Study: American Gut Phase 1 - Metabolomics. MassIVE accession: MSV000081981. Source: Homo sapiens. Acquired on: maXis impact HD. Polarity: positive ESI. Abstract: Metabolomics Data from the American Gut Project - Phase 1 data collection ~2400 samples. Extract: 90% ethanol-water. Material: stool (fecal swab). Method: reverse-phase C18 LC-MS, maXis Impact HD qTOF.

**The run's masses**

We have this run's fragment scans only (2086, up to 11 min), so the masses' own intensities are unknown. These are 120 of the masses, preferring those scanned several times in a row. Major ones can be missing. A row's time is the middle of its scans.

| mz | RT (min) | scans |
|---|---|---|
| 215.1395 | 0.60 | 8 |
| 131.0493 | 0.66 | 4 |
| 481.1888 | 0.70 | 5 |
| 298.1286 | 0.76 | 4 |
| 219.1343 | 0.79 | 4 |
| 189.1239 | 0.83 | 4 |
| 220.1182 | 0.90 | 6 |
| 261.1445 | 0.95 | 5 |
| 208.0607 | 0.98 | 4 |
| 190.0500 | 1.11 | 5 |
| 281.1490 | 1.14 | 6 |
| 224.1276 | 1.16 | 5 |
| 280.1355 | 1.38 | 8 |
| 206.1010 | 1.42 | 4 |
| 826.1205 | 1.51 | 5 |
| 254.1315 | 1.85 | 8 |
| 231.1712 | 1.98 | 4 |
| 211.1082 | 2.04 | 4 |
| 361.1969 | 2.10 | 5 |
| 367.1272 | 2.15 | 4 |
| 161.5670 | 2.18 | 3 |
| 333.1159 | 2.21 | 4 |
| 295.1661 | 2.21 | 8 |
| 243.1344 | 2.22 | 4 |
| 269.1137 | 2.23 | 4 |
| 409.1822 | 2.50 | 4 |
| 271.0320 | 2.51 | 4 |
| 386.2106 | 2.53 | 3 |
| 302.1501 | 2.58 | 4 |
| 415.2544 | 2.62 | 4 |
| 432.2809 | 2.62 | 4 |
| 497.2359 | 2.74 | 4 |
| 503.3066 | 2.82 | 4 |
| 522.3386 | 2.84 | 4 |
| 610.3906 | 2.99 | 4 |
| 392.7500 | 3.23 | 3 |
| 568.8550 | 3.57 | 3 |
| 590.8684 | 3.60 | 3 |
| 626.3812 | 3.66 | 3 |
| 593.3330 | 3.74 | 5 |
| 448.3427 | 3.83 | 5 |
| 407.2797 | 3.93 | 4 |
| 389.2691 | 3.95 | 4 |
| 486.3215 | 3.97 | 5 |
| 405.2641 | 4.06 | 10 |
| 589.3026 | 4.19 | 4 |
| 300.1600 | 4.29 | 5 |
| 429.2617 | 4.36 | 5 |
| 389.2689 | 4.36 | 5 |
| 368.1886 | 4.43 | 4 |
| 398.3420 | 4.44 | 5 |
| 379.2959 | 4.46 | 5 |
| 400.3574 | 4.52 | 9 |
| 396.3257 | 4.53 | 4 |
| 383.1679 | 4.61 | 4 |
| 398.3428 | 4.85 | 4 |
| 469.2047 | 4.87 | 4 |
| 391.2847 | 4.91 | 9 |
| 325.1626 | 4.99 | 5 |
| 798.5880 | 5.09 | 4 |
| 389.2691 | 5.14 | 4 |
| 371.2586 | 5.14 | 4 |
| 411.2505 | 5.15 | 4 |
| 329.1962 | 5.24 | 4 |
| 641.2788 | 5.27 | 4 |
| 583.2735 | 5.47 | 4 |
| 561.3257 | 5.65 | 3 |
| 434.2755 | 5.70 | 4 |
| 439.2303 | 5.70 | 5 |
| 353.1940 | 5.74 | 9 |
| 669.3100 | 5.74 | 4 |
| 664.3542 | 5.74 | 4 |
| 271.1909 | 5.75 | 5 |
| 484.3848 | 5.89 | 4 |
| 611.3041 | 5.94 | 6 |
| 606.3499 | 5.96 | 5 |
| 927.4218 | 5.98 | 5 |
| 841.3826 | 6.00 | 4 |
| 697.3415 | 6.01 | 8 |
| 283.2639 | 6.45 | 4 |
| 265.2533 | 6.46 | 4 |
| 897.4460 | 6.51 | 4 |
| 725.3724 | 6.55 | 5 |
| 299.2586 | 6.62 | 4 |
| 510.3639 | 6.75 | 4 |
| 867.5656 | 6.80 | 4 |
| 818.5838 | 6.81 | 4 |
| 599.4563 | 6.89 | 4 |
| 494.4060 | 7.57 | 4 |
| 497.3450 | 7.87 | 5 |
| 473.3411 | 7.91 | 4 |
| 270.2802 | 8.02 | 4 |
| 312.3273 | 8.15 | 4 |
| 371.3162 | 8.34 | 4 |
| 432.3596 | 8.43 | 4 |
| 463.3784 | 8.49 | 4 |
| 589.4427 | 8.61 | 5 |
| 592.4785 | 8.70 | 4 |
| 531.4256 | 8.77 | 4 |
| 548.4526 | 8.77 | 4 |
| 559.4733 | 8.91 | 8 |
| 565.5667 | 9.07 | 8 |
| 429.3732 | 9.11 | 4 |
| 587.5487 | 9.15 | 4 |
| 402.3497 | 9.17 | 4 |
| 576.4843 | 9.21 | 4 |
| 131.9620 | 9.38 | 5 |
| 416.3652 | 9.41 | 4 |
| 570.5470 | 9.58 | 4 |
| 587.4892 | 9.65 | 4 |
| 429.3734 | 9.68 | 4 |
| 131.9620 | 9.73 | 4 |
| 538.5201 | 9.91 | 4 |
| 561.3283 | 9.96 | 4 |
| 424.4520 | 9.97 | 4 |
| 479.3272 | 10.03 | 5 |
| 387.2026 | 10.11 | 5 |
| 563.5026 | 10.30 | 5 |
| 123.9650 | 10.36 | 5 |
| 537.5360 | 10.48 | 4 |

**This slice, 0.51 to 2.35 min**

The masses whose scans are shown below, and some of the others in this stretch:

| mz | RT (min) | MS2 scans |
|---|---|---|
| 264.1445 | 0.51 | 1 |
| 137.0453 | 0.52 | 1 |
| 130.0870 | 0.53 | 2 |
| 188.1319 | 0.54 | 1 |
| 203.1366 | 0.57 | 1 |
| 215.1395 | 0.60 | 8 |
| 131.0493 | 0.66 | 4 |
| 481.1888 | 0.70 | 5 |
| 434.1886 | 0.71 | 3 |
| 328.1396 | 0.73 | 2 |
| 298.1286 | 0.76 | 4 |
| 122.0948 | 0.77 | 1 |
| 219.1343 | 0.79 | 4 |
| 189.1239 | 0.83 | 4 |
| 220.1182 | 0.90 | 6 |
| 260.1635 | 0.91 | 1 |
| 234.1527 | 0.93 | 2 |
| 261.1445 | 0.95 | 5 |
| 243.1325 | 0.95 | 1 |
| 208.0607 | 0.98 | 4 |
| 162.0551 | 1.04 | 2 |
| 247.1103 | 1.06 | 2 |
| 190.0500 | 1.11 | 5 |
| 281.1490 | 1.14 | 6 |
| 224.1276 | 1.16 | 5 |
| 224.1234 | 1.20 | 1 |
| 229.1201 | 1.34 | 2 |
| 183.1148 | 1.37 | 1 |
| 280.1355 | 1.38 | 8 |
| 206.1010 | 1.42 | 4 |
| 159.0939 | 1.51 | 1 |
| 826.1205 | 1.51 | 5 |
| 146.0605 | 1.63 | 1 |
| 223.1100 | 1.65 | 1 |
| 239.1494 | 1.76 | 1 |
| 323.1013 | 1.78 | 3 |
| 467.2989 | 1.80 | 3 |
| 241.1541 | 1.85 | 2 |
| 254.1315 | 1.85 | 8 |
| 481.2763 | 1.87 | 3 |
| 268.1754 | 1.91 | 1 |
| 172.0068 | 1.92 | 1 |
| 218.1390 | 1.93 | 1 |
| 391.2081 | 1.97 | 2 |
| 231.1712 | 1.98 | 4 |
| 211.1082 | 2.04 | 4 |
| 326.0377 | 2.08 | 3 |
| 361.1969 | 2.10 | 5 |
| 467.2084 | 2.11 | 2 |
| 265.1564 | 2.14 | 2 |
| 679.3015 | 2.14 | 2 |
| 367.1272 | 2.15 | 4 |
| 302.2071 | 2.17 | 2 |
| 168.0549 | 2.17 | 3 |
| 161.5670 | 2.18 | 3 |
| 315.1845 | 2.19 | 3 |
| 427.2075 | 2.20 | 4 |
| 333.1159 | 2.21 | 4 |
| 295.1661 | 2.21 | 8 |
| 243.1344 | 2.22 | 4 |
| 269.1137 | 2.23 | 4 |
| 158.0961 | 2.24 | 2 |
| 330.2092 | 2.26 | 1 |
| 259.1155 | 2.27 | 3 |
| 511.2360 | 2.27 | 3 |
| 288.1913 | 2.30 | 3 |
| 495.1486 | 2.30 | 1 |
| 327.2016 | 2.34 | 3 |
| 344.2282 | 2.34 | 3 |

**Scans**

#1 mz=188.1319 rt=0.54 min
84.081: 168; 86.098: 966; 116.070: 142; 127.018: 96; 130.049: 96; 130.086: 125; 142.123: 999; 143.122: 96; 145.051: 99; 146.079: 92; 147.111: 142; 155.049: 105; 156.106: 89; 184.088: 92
Not annotated.

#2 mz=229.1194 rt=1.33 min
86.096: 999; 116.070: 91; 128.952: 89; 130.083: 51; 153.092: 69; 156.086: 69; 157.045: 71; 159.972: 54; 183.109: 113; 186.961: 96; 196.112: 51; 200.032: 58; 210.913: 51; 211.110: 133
[M+H]+ of C10H16N2O4; a weak lead is Pyroglutamylvaline, CC(C)C(NC(=O)C1CCC(=O)N1)C(=O)O or something close to it. A better scan would help confirm this.
Ranked candidates for C10H16N2O4 [M+H]+:
  Pyroglutamylvaline, CC(C)C(NC(=O)C1CCC(=O)N1)C(=O)O (0.32)
  not listed (0.68)
Assigned peaks:
  86.096 C5H12N+
  153.092 C9H13O2+ loss of CH4N2O2

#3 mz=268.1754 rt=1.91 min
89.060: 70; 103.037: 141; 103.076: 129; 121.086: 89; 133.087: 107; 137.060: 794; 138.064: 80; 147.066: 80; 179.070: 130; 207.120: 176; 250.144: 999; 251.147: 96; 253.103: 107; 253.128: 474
By mass alone: 133.087 C6H13O3+, 121.086 C5H13O3+, 103.076 C5H11O2+, 89.060 C4H9O2+.

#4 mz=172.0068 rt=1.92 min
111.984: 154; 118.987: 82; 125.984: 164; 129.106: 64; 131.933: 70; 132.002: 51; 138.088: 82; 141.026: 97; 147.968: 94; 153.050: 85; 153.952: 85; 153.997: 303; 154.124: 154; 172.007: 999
Neutral losses: H2O to 153.997.

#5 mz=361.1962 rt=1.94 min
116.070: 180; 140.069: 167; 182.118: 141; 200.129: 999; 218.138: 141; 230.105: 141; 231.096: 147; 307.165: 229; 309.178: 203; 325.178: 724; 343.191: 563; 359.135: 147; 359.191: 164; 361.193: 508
Neutral losses: 3 H2O to 307.165. By mass alone: 116.070 C5H10NO2+.

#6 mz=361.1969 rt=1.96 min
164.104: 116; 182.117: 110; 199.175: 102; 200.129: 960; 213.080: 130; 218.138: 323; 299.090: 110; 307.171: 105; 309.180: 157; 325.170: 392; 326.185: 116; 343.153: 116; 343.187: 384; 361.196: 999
Ion formula probably C16H29N2O7+. A better scan would help confirm this.
Assigned peaks:
  200.129 C10H18NO3+
  213.080 C13H11NO2+•
  218.138 C10H20NO4+
  326.185 C16H26N2O5+•
  343.187 C16H27N2O6+ loss of H2O
  361.196 C16H29N2O7+ (precursor)

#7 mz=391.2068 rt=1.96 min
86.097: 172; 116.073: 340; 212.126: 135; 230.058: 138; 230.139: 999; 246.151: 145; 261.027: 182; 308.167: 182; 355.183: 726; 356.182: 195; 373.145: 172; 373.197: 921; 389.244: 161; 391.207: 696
Ion formula probably C17H31N2O8+. A better scan would help confirm this.

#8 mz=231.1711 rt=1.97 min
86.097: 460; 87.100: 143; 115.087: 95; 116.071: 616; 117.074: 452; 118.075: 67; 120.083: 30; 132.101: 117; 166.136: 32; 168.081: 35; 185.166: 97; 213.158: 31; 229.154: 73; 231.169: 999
Neutral losses: CH2O2 to 185.166. By mass alone: 116.071 C5H10NO2+, 115.087 C5H11N2O+, 86.097 C5H12N+.

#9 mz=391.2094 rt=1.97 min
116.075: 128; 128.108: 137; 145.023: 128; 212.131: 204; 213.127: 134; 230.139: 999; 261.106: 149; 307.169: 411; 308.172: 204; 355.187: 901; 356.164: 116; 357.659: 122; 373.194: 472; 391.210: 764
Ion formula probably C20H32NaO6+.

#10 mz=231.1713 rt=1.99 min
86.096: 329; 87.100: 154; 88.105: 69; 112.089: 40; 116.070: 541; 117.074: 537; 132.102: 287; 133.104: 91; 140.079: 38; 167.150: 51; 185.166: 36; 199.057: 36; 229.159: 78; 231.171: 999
The ion is C11H23N2O3+. A better scan would help confirm this.

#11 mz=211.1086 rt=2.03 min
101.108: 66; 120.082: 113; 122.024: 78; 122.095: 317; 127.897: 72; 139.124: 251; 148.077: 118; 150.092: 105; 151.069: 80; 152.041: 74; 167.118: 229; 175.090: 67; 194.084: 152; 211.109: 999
The ion is C10H15N2O3+. A better scan would help confirm this.

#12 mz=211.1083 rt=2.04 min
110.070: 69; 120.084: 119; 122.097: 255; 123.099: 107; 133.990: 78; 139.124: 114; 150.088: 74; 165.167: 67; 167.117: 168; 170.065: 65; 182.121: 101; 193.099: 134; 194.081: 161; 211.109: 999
Ion C10H15N2O3+, likely [M+H]+ of C10H14N2O3; structure open.

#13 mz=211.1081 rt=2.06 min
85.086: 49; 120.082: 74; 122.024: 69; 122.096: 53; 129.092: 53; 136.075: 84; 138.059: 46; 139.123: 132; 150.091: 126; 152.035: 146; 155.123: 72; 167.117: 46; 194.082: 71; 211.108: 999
Ion formula probably C10H15N2O3+.

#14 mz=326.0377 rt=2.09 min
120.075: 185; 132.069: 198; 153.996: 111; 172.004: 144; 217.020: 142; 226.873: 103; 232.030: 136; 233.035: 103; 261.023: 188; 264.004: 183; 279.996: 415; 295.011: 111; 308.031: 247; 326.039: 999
Ion formula probably C11H12N5O3S2+.

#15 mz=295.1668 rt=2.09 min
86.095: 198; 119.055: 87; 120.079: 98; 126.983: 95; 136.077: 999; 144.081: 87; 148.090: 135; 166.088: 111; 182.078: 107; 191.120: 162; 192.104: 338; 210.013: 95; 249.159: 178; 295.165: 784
The ion is C15H23N2O4+. A better scan would help confirm this.

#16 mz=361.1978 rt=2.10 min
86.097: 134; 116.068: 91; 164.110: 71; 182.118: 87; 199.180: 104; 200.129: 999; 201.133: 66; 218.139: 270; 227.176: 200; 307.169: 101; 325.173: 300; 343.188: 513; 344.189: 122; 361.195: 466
Ion C16H29N2O7+, likely [M+H]+ of C16H28N2O7; structure open.
Assigned peaks:
  86.097 C5H12N+
  182.118 C10H16NO2+
  199.180 C11H23N2O+
  200.129 C10H18NO3+
  218.139 C10H20NO4+
  227.176 C12H23N2O2+
  343.188 C16H27N2O6+ loss of H2O
  361.195 C16H29N2O7+ (precursor)

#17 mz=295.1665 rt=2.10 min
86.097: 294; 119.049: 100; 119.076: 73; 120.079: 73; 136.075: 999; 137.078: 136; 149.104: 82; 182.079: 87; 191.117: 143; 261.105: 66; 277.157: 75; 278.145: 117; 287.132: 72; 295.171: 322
Ion C15H23N2O4+, likely [M+H]+ of C15H22N2O4; structure open. Likely class: Carboxylic acids and derivatives.
Ranked candidates for C15H22N2O4 [M+H]+:
  H-Tyr-Leu-OH, CC(C)CC(NC(=O)C(N)Cc1ccc(O)cc1)C(=O)O (0.05)
  H-Leu-Tyr-OH, CC(C)CC(N)C(=O)NC(Cc1ccc(O)cc1)C(=O)O (0.04)
  H-Tyr-Ile-OH, CCC(C)C(NC(=O)C(N)Cc1ccc(O)cc1)C(=O)O (0.03)
  not listed (0.88)
Assigned peaks:
  86.097 C5H12N+
  119.049 C8H7O+
  136.075 C8H10NO+
  277.157 C15H21N2O3+ loss of H2O

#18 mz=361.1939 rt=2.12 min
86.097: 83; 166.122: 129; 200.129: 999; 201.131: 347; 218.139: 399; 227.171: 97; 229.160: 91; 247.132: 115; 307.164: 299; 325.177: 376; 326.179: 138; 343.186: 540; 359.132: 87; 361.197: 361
Neutral losses: 3 H2O to 307.164. By mass alone: 86.097 C5H12N+.

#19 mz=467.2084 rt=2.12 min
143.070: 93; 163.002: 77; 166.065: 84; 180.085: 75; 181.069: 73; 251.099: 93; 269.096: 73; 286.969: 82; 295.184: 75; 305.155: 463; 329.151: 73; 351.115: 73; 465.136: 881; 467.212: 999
Ion formula probably C18H36NaO12+. A better scan would help confirm this.

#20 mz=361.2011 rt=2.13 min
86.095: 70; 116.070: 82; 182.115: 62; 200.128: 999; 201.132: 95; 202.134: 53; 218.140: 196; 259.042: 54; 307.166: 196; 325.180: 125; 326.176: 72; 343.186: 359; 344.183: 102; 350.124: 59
Ion formula probably C21H29O5+. Some main peaks are unassigned, so the spectrum may be mixed.

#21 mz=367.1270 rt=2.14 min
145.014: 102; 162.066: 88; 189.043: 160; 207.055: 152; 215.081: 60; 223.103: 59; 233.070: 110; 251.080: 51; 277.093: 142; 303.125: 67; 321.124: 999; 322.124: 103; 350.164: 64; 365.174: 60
Ion formula probably C18H18F3N2O3+. A better scan would help confirm this.

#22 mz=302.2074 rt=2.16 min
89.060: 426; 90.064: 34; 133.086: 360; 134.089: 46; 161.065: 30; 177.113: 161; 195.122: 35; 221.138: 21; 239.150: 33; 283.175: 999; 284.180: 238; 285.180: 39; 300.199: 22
Reads as magnesium adduct ion (MgC16H31O2Na+).

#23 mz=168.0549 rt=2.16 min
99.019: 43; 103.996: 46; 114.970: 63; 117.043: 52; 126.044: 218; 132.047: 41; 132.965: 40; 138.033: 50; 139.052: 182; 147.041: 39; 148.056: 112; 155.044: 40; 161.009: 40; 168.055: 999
Neutral losses: C2H2O to 126.044. By mass alone: 99.019 C3H3N2O2+.

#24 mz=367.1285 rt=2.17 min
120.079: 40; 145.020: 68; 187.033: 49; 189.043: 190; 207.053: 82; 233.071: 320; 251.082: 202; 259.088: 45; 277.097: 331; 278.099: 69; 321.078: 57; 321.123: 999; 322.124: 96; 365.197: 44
Ion formula probably C20H19N2O5+. A better scan would help confirm this.
Assigned peaks:
  189.043 C10H7NO3+•
  233.071 C15H9N2O+
  251.082 C15H11N2O2+
  259.088 C17H11N2O+
  277.097 C17H13N2O2+ loss of C3H6O3
  321.078 C19H13O5+ loss of CH6N2
  321.123 C19H17N2O3+ loss of CH2O2

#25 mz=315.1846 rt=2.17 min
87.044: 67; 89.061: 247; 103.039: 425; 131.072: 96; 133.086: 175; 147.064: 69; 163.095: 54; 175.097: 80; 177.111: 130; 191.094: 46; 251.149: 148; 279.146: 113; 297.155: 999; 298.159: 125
Reads as magnesium adduct ion (MgC15H31O3S+).

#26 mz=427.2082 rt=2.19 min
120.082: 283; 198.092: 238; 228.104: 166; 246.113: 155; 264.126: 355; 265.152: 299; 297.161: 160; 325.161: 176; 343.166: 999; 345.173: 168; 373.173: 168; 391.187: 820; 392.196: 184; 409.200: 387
Neutral losses: 2 H2O to 391.187.

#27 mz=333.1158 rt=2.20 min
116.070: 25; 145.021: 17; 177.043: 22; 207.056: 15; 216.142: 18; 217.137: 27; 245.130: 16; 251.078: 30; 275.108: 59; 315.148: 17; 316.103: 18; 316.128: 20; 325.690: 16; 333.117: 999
Ion formula probably C12H22NaO9+. A better scan would help confirm this.

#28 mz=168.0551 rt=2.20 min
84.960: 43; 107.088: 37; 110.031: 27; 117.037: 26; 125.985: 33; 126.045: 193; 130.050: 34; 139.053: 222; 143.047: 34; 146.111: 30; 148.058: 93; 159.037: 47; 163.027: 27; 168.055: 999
Neutral losses: C2H2O to 126.045.

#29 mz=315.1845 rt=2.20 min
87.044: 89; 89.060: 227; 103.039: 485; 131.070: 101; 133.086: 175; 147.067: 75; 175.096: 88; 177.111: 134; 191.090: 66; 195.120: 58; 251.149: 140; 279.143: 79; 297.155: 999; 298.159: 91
Reads as magnesium adduct ion (MgC15H31O3S+).

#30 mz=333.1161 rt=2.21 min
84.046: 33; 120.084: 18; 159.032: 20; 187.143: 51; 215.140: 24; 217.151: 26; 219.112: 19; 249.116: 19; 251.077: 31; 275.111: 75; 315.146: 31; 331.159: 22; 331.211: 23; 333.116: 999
Unassigned.

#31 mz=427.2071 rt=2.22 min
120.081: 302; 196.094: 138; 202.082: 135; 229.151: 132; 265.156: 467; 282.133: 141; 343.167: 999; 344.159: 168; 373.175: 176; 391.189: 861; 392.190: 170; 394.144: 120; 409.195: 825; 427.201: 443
Ion formula probably C20H31N2O8+.
Assigned peaks:
  120.081 C8H10N+
  265.156 C14H21N2O3+
  343.167 C19H23N2O4+
  344.159 C15H24N2O7+•
  373.175 C17H27NO8+•
  391.189 C20H27N2O6+ loss of 2 H2O

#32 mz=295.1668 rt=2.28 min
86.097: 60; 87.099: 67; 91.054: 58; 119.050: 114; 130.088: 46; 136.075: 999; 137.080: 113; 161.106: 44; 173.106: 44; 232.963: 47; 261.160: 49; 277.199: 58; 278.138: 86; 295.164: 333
[M+H]+ of C15H22N2O4; a weak lead is H-Tyr-Leu-OH, CC(C)CC(NC(=O)C(N)Cc1ccc(O)cc1)C(=O)O or something close to it. Likely class: Carboxylic acids and derivatives.
Ranked candidates for C15H22N2O4 [M+H]+:
  H-Tyr-Leu-OH, CC(C)CC(NC(=O)C(N)Cc1ccc(O)cc1)C(=O)O (0.15)
  H-Tyr-Ile-OH, CCC(C)C(NC(=O)C(N)Cc1ccc(O)cc1)C(=O)O (0.07)
  CCCCC(NC(=O)C(N)Cc1ccc(O)cc1)C(=O)O (0.04)
  not listed (0.74)
Assigned peaks:
  86.097 C5H12N+
  91.054 C7H7+
  119.050 C8H7O+
  130.088 C6H12NO2+
  136.075 C8H10NO+
  295.164 C15H23N2O4+ (precursor)

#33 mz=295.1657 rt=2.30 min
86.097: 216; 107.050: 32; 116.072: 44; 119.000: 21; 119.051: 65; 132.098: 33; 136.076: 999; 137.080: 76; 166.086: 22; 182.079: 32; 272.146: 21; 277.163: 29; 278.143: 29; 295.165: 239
[M+H]+ of C15H22N2O4; probably H-Tyr-Ile-OH, CCC(C)C(NC(=O)C(N)Cc1ccc(O)cc1)C(=O)O or a near isomer. Likely class: Carboxylic acids and derivatives.
Assigned peaks:
  86.097 C5H12N+
  116.072 C5H10NO2+
  136.076 C8H10NO+
  295.165 C15H23N2O4+ (precursor)

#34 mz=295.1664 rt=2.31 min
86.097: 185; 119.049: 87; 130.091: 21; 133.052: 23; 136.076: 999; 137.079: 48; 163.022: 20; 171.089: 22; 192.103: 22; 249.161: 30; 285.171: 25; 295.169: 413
[M+H]+ of C15H22N2O4; probably Ile-Tyr, CCC(C)C(N)C(=O)NC(Cc1ccc(O)cc1)C(=O)O or a near isomer. Likely class: Carboxylic acids and derivatives.
Assigned peaks:
  86.097 C5H12N+
  119.049 C8H7O+
  136.076 C8H10NO+
  295.169 C15H23N2O4+ (precursor)

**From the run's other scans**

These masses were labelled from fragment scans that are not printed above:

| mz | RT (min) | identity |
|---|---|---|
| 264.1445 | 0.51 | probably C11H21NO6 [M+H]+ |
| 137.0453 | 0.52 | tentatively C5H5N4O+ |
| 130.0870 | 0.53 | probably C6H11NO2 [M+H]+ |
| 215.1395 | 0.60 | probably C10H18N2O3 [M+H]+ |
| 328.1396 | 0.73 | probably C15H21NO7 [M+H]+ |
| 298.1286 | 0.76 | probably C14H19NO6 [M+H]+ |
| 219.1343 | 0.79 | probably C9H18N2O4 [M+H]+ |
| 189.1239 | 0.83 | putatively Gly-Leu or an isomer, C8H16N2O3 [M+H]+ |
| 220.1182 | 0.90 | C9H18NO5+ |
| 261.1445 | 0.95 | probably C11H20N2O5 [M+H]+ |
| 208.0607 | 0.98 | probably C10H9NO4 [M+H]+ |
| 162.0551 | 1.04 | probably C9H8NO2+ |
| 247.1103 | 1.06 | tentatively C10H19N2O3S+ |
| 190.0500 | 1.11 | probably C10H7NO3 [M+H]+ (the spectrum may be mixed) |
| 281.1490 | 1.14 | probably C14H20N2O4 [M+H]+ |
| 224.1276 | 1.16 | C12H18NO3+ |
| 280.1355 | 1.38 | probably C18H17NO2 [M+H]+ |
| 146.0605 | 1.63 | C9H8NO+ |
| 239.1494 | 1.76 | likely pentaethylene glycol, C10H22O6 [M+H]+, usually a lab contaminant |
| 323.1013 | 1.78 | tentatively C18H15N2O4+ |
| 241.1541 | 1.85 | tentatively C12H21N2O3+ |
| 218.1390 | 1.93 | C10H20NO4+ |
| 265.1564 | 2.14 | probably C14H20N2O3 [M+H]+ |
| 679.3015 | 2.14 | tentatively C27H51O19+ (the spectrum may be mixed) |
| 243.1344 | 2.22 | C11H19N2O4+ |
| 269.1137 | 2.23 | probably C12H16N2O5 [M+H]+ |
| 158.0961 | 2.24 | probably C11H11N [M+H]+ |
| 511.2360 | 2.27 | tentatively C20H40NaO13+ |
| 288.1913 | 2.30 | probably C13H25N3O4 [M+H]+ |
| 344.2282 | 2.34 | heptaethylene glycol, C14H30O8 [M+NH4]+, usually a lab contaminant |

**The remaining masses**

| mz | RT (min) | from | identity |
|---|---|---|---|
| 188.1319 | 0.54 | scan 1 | unknown |
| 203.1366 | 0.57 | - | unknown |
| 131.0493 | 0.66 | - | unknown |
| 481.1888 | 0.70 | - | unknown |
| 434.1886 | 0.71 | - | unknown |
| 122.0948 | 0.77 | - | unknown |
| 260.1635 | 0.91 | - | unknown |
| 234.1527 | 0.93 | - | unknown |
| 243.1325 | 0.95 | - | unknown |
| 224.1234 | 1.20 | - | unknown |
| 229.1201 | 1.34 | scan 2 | tentatively Pyroglutamylvaline or an isomer, C10H16N2O4 [M+H]+ |
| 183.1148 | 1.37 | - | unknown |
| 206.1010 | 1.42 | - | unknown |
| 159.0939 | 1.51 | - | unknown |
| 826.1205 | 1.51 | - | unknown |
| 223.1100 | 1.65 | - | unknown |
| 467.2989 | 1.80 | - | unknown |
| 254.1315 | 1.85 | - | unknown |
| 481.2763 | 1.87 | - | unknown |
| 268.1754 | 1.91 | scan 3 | unknown |
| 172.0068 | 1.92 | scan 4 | unknown |
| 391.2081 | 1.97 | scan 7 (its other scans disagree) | tentatively C17H31N2O8+ |
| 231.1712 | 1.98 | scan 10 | probably C11H23N2O3+ |
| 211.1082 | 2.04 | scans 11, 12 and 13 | probably C10H14N2O3 [M+H]+ |
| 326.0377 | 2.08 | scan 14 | tentatively C11H12N5O3S2+ |
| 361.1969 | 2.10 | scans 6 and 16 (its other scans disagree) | probably C16H28N2O7 [M+H]+ |
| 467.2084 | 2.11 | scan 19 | tentatively C18H36NaO12+ |
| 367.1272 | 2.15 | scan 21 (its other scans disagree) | tentatively C18H18F3N2O3+ |
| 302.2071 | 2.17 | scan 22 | probably a magnesium adduct ion |
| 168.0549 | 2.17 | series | likely an ethoxylated polymer, in a series 44.026 Da apart in neutral mass |
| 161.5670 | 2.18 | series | likely an ethoxylated polymer, in a series 44.026 Da apart in neutral mass |
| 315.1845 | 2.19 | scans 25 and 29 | probably a magnesium adduct ion, in a PEG-type series, so probably a contaminant |
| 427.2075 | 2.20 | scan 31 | tentatively C20H31N2O8+ |
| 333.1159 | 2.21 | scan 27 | tentatively C12H22NaO9+ |
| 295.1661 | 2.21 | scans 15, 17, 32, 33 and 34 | likely H-Tyr-Ile-OH or an isomer, C15H22N2O4 [M+H]+ |
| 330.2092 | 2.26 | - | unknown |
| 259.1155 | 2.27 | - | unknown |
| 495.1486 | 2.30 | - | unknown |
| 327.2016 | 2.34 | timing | probably [M+H]+ of the molecule that gives 344.2282 (heptaethylene glycol), usually a lab contaminant |

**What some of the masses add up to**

- At 2.34 min, 2 masses probably come from one molecule, heptaethylene glycol (C14H30O8), usually a lab contaminant: 344.2282 [M+NH4]+ and 327.2016 [M+H]+.